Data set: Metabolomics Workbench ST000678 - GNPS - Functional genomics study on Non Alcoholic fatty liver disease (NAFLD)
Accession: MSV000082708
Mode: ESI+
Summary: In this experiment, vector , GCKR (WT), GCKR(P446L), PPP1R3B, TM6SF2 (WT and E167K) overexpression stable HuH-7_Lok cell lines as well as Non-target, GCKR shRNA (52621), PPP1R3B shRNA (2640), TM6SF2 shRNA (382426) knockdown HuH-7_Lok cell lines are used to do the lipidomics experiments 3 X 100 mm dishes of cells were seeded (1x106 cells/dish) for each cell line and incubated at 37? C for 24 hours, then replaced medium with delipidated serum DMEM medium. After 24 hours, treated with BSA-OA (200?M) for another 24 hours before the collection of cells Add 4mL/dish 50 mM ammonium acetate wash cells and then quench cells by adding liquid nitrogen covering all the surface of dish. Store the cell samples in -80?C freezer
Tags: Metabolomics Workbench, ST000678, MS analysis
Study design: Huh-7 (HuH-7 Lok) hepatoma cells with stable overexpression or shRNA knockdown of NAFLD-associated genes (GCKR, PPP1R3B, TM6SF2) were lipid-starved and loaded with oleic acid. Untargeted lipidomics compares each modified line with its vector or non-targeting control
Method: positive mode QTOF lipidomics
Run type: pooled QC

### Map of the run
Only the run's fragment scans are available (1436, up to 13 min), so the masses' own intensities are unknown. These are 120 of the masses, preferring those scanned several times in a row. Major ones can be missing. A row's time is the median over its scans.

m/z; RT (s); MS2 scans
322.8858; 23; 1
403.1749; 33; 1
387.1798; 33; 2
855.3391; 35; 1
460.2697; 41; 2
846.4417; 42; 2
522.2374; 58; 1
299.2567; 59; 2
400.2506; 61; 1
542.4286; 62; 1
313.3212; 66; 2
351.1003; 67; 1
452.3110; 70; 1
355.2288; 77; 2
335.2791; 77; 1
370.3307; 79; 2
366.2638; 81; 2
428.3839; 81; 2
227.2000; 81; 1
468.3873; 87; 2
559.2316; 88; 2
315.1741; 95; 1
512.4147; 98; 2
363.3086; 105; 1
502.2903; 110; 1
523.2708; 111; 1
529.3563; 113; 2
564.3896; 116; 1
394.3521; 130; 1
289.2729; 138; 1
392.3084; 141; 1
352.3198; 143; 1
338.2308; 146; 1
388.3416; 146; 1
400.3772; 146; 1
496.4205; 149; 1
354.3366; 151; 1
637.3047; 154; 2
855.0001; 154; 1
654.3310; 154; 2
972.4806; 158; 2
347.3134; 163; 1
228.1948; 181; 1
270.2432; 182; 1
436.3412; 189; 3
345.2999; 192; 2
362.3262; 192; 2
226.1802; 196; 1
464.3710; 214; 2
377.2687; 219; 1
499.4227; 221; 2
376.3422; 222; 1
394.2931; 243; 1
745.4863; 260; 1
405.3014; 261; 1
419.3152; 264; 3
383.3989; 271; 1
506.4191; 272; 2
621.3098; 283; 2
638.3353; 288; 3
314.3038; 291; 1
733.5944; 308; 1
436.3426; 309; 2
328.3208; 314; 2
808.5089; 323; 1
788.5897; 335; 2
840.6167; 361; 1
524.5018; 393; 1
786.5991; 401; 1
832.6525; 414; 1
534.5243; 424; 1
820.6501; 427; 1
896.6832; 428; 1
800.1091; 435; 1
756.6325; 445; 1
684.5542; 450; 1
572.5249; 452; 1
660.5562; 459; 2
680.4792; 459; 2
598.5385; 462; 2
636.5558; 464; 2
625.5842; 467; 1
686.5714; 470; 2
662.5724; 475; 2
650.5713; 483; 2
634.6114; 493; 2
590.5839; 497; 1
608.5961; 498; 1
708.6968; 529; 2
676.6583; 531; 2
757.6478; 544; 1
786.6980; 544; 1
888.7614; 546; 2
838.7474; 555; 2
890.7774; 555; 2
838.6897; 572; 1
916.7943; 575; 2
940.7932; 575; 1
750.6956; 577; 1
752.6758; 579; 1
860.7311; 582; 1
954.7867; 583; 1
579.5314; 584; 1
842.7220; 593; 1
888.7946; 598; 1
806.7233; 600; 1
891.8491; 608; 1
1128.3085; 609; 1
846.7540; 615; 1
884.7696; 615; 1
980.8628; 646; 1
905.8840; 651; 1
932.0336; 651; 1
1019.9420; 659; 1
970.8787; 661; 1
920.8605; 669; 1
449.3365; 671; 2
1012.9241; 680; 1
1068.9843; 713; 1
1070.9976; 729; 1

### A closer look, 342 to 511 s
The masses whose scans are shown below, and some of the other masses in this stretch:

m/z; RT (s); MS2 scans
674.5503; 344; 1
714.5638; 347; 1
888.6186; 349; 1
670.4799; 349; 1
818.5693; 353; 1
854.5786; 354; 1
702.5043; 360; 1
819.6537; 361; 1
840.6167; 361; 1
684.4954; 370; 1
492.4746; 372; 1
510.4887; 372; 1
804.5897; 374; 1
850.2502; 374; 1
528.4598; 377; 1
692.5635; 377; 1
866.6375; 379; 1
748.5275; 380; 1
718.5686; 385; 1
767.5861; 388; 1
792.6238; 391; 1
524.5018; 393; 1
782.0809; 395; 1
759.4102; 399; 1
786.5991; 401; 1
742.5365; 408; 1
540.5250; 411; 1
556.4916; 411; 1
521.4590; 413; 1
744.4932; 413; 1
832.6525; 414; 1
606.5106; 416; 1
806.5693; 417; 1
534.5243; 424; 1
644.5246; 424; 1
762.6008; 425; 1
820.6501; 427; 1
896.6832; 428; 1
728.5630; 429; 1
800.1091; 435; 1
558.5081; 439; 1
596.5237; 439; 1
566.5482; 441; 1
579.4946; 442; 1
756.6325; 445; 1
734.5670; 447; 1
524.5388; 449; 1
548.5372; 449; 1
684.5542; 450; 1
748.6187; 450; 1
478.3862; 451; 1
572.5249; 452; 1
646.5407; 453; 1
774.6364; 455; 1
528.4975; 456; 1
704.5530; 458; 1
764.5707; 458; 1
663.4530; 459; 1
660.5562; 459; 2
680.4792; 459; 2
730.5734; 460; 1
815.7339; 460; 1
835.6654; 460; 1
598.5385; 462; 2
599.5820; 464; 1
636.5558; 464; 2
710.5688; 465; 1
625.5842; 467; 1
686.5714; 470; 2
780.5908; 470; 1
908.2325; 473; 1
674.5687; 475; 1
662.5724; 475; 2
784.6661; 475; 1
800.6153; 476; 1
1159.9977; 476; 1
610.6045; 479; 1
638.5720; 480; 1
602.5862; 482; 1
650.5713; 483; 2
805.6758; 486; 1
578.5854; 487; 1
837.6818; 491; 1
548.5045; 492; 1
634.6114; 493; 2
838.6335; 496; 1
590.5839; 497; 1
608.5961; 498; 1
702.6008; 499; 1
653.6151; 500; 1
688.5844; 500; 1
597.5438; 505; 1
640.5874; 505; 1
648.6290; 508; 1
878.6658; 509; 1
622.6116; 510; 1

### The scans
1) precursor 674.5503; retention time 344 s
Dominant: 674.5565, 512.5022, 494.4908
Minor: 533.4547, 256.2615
Likely the lipid HexCer 32:0;O2 (C38H75NO8, [M+H]+).
Peak assignments: 256.2615 C16H34NO+; 494.4908 C32H64NO2+; 512.5022 C32H66NO3+; 674.5565 C38H76NO8+ (precursor)

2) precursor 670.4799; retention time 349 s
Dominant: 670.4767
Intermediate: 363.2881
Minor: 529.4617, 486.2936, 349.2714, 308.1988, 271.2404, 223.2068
Likely formula C37H68NO7P ([M+H]+, ion C37H69NO7P+).
Peak assignments: 223.2068 C15H27O+; 271.2404 C20H31+; 349.2714 C22H37O3+; 363.2881 C23H39O3+; 529.4617 C35H61O3+; 670.4767 C37H69NO7P+ (precursor)

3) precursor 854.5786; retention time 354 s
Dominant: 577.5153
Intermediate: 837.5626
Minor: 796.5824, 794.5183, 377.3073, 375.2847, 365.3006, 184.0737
Lipid: PI 34:1 (C43H81O13P, [M+NH4]+).
Peak assignments: 577.5153 C37H69O4+; 794.5183 C40H77NO12P+

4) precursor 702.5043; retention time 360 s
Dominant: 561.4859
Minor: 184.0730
Best ion formula, uncertain: C38H73NO8P+. Class: Glycerophospholipids.
Peak assignments: 184.0730 C5H15NO4P+; 561.4859 C36H65O4+

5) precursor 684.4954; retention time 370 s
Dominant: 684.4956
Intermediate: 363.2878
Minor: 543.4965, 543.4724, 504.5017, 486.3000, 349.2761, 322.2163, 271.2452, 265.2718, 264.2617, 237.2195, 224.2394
Likely formula C38H70NO7P ([M+H]+, ion C38H71NO7P+).
Peak assignments: 237.2195 C16H29O+; 322.2163 C22H28NO+; 363.2878 C23H39O3+; 486.3000 C25H45NO6P+; 684.4956 C38H71NO7P+ (precursor)

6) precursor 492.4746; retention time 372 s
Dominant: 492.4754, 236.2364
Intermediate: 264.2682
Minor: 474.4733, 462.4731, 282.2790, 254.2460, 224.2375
Ion formula C32H62NO2+; adduct and structure open.
Peak assignments: 224.2375 C15H30N+; 236.2364 C16H30N+; 254.2460 C16H32NO+; 264.2682 C18H34N+; 282.2790 C18H36NO+; 492.4754 C32H62NO2+ (precursor)

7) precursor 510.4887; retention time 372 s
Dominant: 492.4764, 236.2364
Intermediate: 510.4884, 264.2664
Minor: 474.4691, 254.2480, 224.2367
Tentatively the lipid Cer 32:1;O2 (C32H63NO3, [M+H]+).
Peak assignments: 224.2367 C15H30N+; 236.2364 C16H30N+; 254.2480 C16H32NO+; 264.2664 C18H34N+; 474.4691 C32H60NO+; 492.4764 C32H62NO2+; 510.4884 C32H64NO3+ (precursor)

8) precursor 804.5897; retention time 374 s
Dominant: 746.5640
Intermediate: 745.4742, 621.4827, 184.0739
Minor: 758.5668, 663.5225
Best ion formula, uncertain: C47H83NO7P+.
Peak assignments: 184.0739 C5H15NO4P+; 746.5640 C45H79O6P+•

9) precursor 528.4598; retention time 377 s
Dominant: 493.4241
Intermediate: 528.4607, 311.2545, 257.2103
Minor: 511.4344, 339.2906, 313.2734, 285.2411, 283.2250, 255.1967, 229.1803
Likely formula C31H58O5 ([M+NH4]+, ion C31H62NO5+).
Peak assignments: 229.1803 C13H25O3+; 255.1967 C15H27O3+; 257.2103 C15H29O3+; 283.2250 C17H31O3+; 285.2411 C17H33O3+; 313.2734 C19H37O3+; 339.2906 C21H39O3+; 493.4241 C31H57O4+; 511.4344 C31H59O5+; 528.4607 C31H62NO5+ (precursor)

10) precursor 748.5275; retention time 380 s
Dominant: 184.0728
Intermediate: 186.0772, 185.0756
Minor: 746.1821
Ion formula C43H75NO7P+; adduct and structure open. Class: Glycerophospholipids.
Peak assignments: 184.0728 C5H15NO4P+

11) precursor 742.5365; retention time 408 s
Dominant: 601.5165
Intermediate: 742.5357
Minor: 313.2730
Ion formula C41H77NO8P+; adduct and structure open.
Peak assignments: 313.2730 C19H37O3+; 601.5165 C39H69O4+; 742.5357 C41H77NO8P+ (precursor)

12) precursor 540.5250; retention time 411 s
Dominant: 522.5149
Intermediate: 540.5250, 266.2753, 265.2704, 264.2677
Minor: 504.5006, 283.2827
Ion formula C34H68NO3+; adduct and structure open. What was isolated is the M+2 isotope of that ion.

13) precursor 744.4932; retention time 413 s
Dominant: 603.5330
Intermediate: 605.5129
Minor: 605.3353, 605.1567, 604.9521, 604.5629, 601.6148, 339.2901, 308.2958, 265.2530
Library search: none. Ranked ion formulas (unconfirmed): C43H71NO7P+, score 0.10.

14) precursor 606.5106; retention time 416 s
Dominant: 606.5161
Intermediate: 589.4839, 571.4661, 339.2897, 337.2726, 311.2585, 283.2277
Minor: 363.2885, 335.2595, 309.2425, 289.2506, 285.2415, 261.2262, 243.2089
Lipid: DG 34:4 (C37H64O5, [M+NH4]+). Sum composition; the individual chains are not resolved.
Peak assignments: 243.2089 C18H27+; 283.2277 C17H31O3+; 285.2415 C17H33O3+; 289.2506 C20H33O+; 309.2425 C19H33O3+; 311.2585 C19H35O3+; 335.2595 C21H35O3+; 337.2726 C21H37O3+; 339.2897 C21H39O3+; 363.2885 C23H39O3+; 589.4839 C37H65O5+

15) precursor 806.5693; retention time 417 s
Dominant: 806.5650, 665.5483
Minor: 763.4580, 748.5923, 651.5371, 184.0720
Precursor ion composition C46H81NO8P+; no structure assigned.
Peak assignments: 184.0720 C5H15NO4P+; 651.5371 C43H71O4+; 806.5650 C46H81NO8P+ (precursor)

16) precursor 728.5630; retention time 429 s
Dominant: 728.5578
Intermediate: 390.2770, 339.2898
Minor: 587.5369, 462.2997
Lipid PE O-36:3 (C41H78NO7P, [M+H]+); chains and positions are not fixed.
Peak assignments: 339.2898 C21H39O3+; 462.2997 C23H45NO6P+; 587.5369 C39H71O3+; 728.5578 C41H79NO7P+ (precursor)

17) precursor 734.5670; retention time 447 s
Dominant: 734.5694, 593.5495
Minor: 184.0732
Ion formula C40H81NO8P+; adduct and structure open. Class: Glycerophospholipids.
Peak assignments: 184.0732 C5H15NO4P+; 593.5495 C38H73O4+; 734.5694 C40H81NO8P+ (precursor)

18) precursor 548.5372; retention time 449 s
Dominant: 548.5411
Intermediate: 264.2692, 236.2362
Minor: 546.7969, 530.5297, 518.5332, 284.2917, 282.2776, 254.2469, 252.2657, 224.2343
Level 3: Cer 36:1;O2 | C36H71NO3 | [M+H-H2O]+.
Peak assignments: 236.2362 C16H30N+; 254.2469 C16H32NO+; 264.2692 C18H34N+; 282.2776 C18H36NO+; 530.5297 C36H68NO+; 548.5411 C36H70NO2+ (precursor)

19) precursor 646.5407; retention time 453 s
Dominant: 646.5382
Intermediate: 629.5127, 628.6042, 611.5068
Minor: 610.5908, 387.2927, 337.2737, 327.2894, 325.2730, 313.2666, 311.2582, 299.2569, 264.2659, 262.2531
Ion formula C40H72NO5+; adduct and structure open.
Peak assignments: 262.2531 C18H32N+; 299.2569 C18H35O3+; 311.2582 C19H35O3+; 325.2730 C20H37O3+; 327.2894 C20H39O3+; 337.2737 C21H37O3+; 611.5068 C40H67O4+; 629.5127 C40H69O5+; 646.5382 C40H72NO5+ (precursor)

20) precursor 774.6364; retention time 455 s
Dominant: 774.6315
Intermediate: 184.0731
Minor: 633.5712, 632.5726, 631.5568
Lipid PC O-36:1 (C44H88NO7P, [M+H]+); chains and positions are not fixed.
Peak assignments: 184.0731 C5H15NO4P+; 632.5726 C37H79NO4P+; 774.6315 C44H89NO7P+ (precursor)

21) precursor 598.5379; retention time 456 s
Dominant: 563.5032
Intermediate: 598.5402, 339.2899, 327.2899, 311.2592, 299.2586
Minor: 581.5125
DG 33:1, C36H68O5, [M+NH4]+; diacylglycerol by its class-specific fragments. Only the total of carbons and double bonds is known.
Peak assignments: 299.2586 C18H35O3+; 311.2592 C19H35O3+; 327.2899 C20H39O3+; 339.2899 C21H39O3+; 563.5032 C36H67O4+; 581.5125 C36H69O5+; 598.5402 C36H72NO5+ (precursor)

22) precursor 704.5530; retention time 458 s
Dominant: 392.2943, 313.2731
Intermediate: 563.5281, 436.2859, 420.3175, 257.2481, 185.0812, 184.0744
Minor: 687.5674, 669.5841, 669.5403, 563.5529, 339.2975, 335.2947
Best ion formula, uncertain: C39H79NO7P+. A better scan would help confirm this.
Peak assignments: 185.0812 C9H13O4+; 257.2481 C16H33O2+; 313.2731 C19H37O3+; 335.2947 C22H39O2+; 392.2943 C20H43NO4P+

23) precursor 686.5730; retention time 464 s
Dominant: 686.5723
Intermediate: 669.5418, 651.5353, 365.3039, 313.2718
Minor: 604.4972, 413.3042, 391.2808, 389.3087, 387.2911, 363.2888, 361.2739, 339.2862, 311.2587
Best ion formula, uncertain: C43H76NO5+.
Peak assignments: 311.2587 C19H35O3+; 313.2718 C19H37O3+; 361.2739 C23H37O3+; 363.2888 C23H39O3+; 365.3039 C23H41O3+; 387.2911 C25H39O3+; 413.3042 C27H41O3+; 651.5353 C43H71O4+; 669.5418 C43H73O5+; 686.5723 C43H76NO5+ (precursor)

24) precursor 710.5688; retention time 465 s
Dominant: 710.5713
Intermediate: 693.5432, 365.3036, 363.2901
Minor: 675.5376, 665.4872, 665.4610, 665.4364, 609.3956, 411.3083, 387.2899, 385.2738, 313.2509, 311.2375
[M+NH4]+ of DG 42:8, C45H72O5 (rule-based lipid annotation).
Peak assignments: 311.2375 C22H31O+; 313.2509 C22H33O+; 363.2901 C23H39O3+; 365.3036 C23H41O3+; 385.2738 C25H37O3+; 387.2899 C25H39O3+; 411.3083 C24H43O5+; 675.5376 C45H71O4+; 693.5432 C45H73O5+; 710.5713 C45H76NO5+ (precursor)

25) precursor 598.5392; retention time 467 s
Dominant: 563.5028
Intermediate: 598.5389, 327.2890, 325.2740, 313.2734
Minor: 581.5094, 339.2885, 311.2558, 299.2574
[M+NH4]+ of DG 33:1, C36H68O5 (rule-based lipid annotation).
Peak assignments: 299.2574 C18H35O3+; 311.2558 C19H35O3+; 313.2734 C19H37O3+; 325.2740 C20H37O3+; 327.2890 C20H39O3+; 339.2885 C21H39O3+; 563.5028 C36H67O4+; 581.5094 C36H69O5+; 598.5389 C36H72NO5+ (precursor)

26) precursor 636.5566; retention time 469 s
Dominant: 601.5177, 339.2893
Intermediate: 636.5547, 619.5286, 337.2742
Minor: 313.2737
Lipid: DG 18:1_18:2 (C39H70O5, [M+NH4]+).
Peak assignments: 313.2737 C19H37O3+; 337.2742 C21H37O3+; 339.2893 C21H39O3+; 601.5177 C39H69O4+; 619.5286 C39H71O5+; 636.5547 C39H74NO5+ (precursor)

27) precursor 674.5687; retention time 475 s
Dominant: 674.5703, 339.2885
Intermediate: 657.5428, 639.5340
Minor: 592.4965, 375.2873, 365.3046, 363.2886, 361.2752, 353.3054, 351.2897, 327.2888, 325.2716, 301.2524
Lipid: DG 39:5 (C42H72O5, [M+NH4]+).
Peak assignments: 301.2524 C21H33O+; 325.2716 C20H37O3+; 327.2888 C20H39O3+; 339.2885 C21H39O3+; 351.2897 C22H39O3+; 353.3054 C22H41O3+; 361.2752 C23H37O3+; 363.2886 C23H39O3+; 365.3046 C23H41O3+; 375.2873 C24H39O3+; 592.4965 C36H66NO5+; 639.5340 C42H71O4+; 657.5428 C42H73O5+; 674.5703 C42H76NO5+ (precursor)

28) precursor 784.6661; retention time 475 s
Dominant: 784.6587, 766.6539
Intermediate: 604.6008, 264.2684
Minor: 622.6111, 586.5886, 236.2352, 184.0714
Level 4: C46H89NO8 | [M+H]+.
Peak assignments: 264.2684 C18H34N+; 586.5886 C40H76NO+; 604.6008 C40H78NO2+; 622.6111 C40H80NO3+; 766.6539 C46H88NO7+; 784.6587 C46H90NO8+ (precursor)

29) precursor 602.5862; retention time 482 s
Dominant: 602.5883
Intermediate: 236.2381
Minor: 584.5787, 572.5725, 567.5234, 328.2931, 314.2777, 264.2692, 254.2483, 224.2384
Ion formula C40H76NO2+; adduct and structure open.
Peak assignments: 224.2384 C15H30N+; 236.2381 C16H30N+; 254.2483 C16H32NO+; 264.2692 C18H34N+; 572.5725 C39H74NO+; 584.5787 C40H74NO+; 602.5883 C40H76NO2+ (precursor)

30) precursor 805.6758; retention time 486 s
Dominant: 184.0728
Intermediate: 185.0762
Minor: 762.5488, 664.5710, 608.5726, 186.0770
Best ion formula, uncertain: C45H94N2O7P+.
Peak assignments: 184.0728 C5H15NO4P+

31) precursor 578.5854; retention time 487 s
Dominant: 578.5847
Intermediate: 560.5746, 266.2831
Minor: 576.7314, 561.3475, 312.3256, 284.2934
Ion formula C38H76NO2+; adduct and structure open.
Peak assignments: 266.2831 C18H36N+; 284.2934 C18H38NO+; 312.3256 C20H42NO+; 560.5746 C38H74NO+; 578.5847 C38H76NO2+ (precursor)

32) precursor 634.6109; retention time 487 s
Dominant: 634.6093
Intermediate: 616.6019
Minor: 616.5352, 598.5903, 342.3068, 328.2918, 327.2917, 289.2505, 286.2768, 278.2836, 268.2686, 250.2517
Likely formula C41H79NO3 ([M+H]+, ion C41H80NO3+).
Peak assignments: 250.2517 C17H32N+; 278.2836 C19H36N+; 289.2505 C20H33O+; 327.2917 C23H37N+•; 598.5903 C41H76NO+; 616.6019 C41H78NO2+; 634.6093 C41H80NO3+ (precursor)

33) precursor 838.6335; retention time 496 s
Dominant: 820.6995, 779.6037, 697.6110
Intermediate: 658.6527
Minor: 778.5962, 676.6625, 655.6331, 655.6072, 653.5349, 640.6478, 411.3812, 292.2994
Fragments are those of a phosphatidylethanolamine. Mass fits PE 43:4, C48H88NO8P, as [M+H]+.
Peak assignments: 292.2994 C20H38N+; 411.3812 C26H51O3+; 676.6625 C44H86NO3+; 697.6110 C46H81O4+

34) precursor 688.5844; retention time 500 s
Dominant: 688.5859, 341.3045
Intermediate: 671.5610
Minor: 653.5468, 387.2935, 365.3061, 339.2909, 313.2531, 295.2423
Likely formula C43H74O5 ([M+NH4]+, ion C43H78NO5+). Class: Glycerolipids.
Peak assignments: 295.2423 C22H31+; 313.2531 C22H33O+; 341.3045 C21H41O3+; 365.3061 C23H41O3+; 653.5468 C43H73O4+; 671.5610 C43H75O5+; 688.5859 C43H78NO5+ (precursor)

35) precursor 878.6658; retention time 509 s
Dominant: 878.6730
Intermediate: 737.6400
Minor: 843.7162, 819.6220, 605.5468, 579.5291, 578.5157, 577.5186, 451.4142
Level 3: PE 46:5 | C51H92NO8P | [M+H]+.
Peak assignments: 451.4142 C29H55O3+; 577.5186 C37H69O4+; 578.5157 C36H68NO4+; 605.5468 C39H73O4+; 819.6220 C49H88O7P+

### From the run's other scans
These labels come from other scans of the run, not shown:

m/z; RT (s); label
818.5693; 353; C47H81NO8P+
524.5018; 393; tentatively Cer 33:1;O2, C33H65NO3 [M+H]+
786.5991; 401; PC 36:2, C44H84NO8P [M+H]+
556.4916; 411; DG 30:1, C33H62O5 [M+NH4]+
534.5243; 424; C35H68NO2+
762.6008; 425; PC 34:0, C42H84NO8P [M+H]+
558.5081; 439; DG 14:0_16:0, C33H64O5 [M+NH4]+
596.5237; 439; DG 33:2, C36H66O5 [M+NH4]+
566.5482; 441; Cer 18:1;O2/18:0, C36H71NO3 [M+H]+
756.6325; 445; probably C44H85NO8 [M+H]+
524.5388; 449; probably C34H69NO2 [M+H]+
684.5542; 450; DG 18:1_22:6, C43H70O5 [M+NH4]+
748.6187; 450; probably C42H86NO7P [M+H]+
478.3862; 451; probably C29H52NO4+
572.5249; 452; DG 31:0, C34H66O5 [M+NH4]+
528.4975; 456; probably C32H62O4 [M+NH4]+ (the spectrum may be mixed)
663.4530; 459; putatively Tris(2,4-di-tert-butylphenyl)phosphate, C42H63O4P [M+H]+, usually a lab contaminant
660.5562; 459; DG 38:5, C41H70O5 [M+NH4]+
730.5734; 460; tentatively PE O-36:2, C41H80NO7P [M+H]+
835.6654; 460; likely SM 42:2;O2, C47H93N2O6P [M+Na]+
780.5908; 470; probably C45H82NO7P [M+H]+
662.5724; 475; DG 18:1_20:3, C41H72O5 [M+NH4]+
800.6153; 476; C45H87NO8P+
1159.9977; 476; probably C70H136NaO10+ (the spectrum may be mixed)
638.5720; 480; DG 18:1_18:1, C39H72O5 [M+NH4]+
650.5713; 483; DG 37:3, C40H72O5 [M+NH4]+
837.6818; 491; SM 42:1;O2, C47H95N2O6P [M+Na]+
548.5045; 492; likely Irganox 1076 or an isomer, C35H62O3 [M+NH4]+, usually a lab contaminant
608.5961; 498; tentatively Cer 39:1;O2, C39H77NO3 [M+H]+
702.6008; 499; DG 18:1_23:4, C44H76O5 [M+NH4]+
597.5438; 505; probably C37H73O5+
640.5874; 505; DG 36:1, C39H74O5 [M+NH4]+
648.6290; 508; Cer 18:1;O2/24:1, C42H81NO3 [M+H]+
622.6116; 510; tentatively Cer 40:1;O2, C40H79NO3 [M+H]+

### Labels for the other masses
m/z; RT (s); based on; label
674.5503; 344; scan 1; likely HexCer 32:0;O2, C38H75NO8 [M+H]+
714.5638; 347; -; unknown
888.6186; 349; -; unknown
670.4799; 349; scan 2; probably C37H68NO7P [M+H]+
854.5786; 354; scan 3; PI 34:1, C43H81O13P [M+NH4]+
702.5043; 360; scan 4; tentatively C38H73NO8P+
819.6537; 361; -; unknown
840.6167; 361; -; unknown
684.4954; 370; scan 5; probably C38H70NO7P [M+H]+
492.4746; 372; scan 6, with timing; probably [M+H-H2O]+ of the molecule that gives 510.4887 (tentatively Cer 32:1;O2)
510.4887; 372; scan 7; tentatively Cer 32:1;O2, C32H63NO3 [M+H]+
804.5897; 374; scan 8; tentatively C47H83NO7P+
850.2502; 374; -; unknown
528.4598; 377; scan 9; probably C31H58O5 [M+NH4]+
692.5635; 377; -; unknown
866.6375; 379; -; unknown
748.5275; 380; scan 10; C43H75NO7P+
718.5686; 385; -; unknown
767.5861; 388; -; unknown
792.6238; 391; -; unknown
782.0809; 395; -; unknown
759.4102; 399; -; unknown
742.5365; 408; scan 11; C41H77NO8P+
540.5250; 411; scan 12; perhaps an isotope peak of C34H68NO3+
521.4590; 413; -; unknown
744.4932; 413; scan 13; unknown
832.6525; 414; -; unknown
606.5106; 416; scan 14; DG 34:4, C37H64O5 [M+NH4]+
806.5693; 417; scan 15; C46H81NO8P+
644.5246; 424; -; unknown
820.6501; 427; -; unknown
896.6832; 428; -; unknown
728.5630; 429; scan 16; PE O-36:3, C41H78NO7P [M+H]+
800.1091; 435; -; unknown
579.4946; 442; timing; probably [M+H]+ of the molecule that gives 596.5237 (DG 33:2)
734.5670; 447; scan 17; C40H81NO8P+
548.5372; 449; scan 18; Cer 36:1;O2, C36H71NO3 [M+H-H2O]+
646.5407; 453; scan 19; C40H72NO5+
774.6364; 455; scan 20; PC O-36:1, C44H88NO7P [M+H]+
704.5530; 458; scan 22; tentatively C39H79NO7P+
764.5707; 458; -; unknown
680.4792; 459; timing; probably [M+NH4]+ of the molecule that gives 663.4530 (putatively Tris(2,4-di-tert-butylphenyl)phosphate), usually a lab contaminant
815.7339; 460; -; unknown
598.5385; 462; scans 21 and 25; DG 33:1, C36H68O5 [M+NH4]+
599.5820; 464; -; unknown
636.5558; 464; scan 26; DG 18:1_18:2, C39H70O5 [M+NH4]+
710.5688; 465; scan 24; DG 42:8, C45H72O5 [M+NH4]+
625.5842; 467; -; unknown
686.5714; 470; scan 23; tentatively C43H76NO5+
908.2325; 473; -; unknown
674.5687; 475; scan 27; DG 39:5, C42H72O5 [M+NH4]+
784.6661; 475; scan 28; probably C46H89NO8 [M+H]+
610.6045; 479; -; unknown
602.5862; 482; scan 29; C40H76NO2+
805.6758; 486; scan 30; tentatively C45H94N2O7P+
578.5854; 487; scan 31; C38H76NO2+
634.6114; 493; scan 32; probably C41H79NO3 [M+H]+
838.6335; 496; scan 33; PE 43:4, C48H88NO8P [M+H]+
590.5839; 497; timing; probably [M+H-H2O]+ of the molecule that gives 608.5961 (tentatively Cer 39:1;O2)
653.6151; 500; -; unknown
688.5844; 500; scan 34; probably C43H74O5 [M+NH4]+
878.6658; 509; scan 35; PE 46:5, C51H92NO8P [M+H]+

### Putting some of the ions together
- At 372 s, 2 masses probably come from one molecule, tentatively Cer 32:1;O2 (C32H63NO3): 510.4887 [M+H]+ and 492.4746 [M+H-H2O]+.
- At 439 s, 2 masses probably come from one molecule, DG 33:2 (C36H66O5): 596.5237 [M+NH4]+ and 579.4946 [M+H]+.
- At 459 s, 2 masses probably come from one molecule, putatively Tris(2,4-di-tert-butylphenyl)phosphate (C42H63O4P), usually a lab contaminant: 663.4530 [M+H]+ and 680.4792 [M+NH4]+.
- At 498 s, 2 masses probably come from one molecule, tentatively Cer 39:1;O2 (C39H77NO3): 608.5961 [M+H]+ and 590.5839 [M+H-H2O]+.